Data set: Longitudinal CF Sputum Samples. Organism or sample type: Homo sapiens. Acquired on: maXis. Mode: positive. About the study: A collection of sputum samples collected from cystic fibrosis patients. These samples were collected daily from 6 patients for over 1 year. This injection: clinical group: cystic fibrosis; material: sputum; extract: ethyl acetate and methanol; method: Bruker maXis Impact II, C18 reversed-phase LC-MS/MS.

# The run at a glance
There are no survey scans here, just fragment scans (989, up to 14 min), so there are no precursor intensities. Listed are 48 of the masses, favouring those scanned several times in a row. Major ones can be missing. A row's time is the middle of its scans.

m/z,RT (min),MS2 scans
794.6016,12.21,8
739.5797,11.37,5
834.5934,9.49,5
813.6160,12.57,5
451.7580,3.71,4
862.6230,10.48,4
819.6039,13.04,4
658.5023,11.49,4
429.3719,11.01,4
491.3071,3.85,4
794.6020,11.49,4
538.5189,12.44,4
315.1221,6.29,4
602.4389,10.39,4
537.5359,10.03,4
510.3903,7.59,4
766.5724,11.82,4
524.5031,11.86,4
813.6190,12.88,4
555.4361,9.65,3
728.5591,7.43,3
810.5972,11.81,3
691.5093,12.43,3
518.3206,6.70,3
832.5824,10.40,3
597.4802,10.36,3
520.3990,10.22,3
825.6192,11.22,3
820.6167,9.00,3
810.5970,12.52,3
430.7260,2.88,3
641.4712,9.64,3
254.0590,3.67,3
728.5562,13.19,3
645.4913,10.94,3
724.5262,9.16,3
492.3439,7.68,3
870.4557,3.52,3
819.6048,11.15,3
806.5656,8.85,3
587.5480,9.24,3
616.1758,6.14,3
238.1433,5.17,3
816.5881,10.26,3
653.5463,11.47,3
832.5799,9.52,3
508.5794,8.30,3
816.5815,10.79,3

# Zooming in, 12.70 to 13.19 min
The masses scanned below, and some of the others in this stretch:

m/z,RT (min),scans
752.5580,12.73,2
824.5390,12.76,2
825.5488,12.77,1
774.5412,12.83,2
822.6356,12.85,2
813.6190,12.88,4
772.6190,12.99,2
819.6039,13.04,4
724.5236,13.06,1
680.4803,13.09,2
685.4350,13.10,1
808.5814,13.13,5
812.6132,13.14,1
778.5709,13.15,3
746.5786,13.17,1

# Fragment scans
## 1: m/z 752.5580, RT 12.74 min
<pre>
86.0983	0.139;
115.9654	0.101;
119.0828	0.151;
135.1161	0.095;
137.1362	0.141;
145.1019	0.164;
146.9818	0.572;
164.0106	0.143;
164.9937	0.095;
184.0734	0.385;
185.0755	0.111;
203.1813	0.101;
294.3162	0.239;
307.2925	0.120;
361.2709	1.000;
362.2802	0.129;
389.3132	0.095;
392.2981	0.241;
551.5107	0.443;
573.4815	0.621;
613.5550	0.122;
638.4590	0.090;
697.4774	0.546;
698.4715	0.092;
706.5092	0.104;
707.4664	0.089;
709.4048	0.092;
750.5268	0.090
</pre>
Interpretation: Tentative composition C43H79NO7P+.

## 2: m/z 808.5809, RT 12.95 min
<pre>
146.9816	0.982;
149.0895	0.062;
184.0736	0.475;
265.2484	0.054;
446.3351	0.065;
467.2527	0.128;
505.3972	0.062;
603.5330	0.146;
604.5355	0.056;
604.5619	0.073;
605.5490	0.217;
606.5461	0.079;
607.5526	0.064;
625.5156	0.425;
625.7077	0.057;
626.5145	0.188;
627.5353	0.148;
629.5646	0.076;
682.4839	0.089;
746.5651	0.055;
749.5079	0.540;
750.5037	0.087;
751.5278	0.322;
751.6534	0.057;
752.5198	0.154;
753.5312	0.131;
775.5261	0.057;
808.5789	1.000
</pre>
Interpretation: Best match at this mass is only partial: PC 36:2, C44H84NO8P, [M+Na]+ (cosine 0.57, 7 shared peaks). No confident formula. Precursor loses C4H8 to 752.5198, C3H9N to 749.5079.

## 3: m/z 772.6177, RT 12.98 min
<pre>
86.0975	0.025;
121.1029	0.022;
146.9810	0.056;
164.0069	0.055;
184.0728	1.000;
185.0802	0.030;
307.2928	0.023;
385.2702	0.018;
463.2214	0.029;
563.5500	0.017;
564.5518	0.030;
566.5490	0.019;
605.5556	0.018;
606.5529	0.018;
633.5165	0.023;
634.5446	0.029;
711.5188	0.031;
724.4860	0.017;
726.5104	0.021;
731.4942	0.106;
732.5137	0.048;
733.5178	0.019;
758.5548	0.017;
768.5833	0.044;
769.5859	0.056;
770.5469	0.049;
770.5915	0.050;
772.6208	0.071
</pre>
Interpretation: Probably PC O-36:2, C44H86NO7P, as [M+H]+.

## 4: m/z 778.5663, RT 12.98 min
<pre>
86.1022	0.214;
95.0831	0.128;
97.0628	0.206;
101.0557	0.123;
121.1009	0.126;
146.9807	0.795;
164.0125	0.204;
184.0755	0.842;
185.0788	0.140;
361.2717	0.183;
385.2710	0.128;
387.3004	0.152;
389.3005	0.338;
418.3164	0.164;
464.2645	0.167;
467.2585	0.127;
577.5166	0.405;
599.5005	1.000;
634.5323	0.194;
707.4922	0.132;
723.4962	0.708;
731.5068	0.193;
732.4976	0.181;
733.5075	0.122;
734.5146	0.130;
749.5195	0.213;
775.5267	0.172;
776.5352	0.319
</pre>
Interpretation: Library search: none. No confident formula. Precursor loses C2H7N to 733.5075. Small ions: 121.1009 C9H13+.

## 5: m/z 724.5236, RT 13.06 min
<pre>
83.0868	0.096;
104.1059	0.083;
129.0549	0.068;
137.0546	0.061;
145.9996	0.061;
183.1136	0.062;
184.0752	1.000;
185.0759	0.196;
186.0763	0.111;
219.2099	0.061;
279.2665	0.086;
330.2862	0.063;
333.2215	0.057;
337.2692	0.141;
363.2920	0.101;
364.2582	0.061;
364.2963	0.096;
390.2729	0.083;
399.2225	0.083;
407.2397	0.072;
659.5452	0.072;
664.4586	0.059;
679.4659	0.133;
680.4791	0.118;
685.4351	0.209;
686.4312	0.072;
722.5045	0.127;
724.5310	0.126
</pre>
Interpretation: Tentatively the lipid LPC 33:5 or its isomer PC O-33:5 (C41H74NO7P, [M+H]+).
Fragment ions:
- 724.5310: C41H75NO7P+ precursor
- 680.4791: C39H69O7P+•
- 679.4659: C39H68O7P+
- 364.2963: C19H43NO3P+
- 363.2920: C26H37N+•
- 333.2215: C24H29O+
- 219.2099: C16H27+
- 186.0763: C8H12NO4+
- 183.1136: C7H20O3P+
- 145.9996: C4H5NO3P+
- 129.0549: C6H9O3+

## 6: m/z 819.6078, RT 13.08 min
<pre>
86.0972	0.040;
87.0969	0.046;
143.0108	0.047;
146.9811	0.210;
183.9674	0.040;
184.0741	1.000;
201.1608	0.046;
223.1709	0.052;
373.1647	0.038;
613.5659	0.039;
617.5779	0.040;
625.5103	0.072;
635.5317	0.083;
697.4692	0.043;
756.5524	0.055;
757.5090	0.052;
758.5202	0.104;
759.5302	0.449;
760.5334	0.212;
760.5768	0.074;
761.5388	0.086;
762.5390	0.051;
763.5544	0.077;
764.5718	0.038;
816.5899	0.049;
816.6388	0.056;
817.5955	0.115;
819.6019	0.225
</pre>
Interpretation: Tentatively the lipid PC O-40:7 (C48H84NO7P, [M+H]+). The selected precursor is its M+1 isotope peak.

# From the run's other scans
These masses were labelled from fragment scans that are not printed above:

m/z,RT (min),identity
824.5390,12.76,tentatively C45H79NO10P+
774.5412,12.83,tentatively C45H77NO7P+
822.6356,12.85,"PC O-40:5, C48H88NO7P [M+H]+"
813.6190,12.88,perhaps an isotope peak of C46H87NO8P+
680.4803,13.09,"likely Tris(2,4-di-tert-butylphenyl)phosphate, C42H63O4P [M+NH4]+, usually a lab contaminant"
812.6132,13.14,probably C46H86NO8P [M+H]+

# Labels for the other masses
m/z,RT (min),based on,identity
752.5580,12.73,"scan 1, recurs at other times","tentatively C43H79NO7P+ (perhaps background, or a peak's tail)"
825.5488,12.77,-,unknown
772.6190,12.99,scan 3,"likely PC O-36:2, C44H86NO7P [M+H]+"
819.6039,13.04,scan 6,perhaps an isotope peak of C48H85NO7P+
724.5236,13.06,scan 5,"tentatively LPC 33:5 or its isomer PC O-33:5, C41H74NO7P [M+H]+"
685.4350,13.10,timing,"probably [M+Na]+ of the molecule that gives 680.4803 (likely Tris(2,4-di-tert-butylphenyl)phosphate), usually a lab contaminant"
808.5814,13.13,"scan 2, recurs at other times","unknown (perhaps background, or a peak's tail)"
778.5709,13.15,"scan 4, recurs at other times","unknown (perhaps background, or a peak's tail)"
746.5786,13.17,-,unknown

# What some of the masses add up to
- At 13.09 min, 2 masses probably come from one molecule, likely Tris(2,4-di-tert-butylphenyl)phosphate (C42H63O4P), usually a lab contaminant: 680.4803 [M+NH4]+ and 685.4350 [M+Na]+.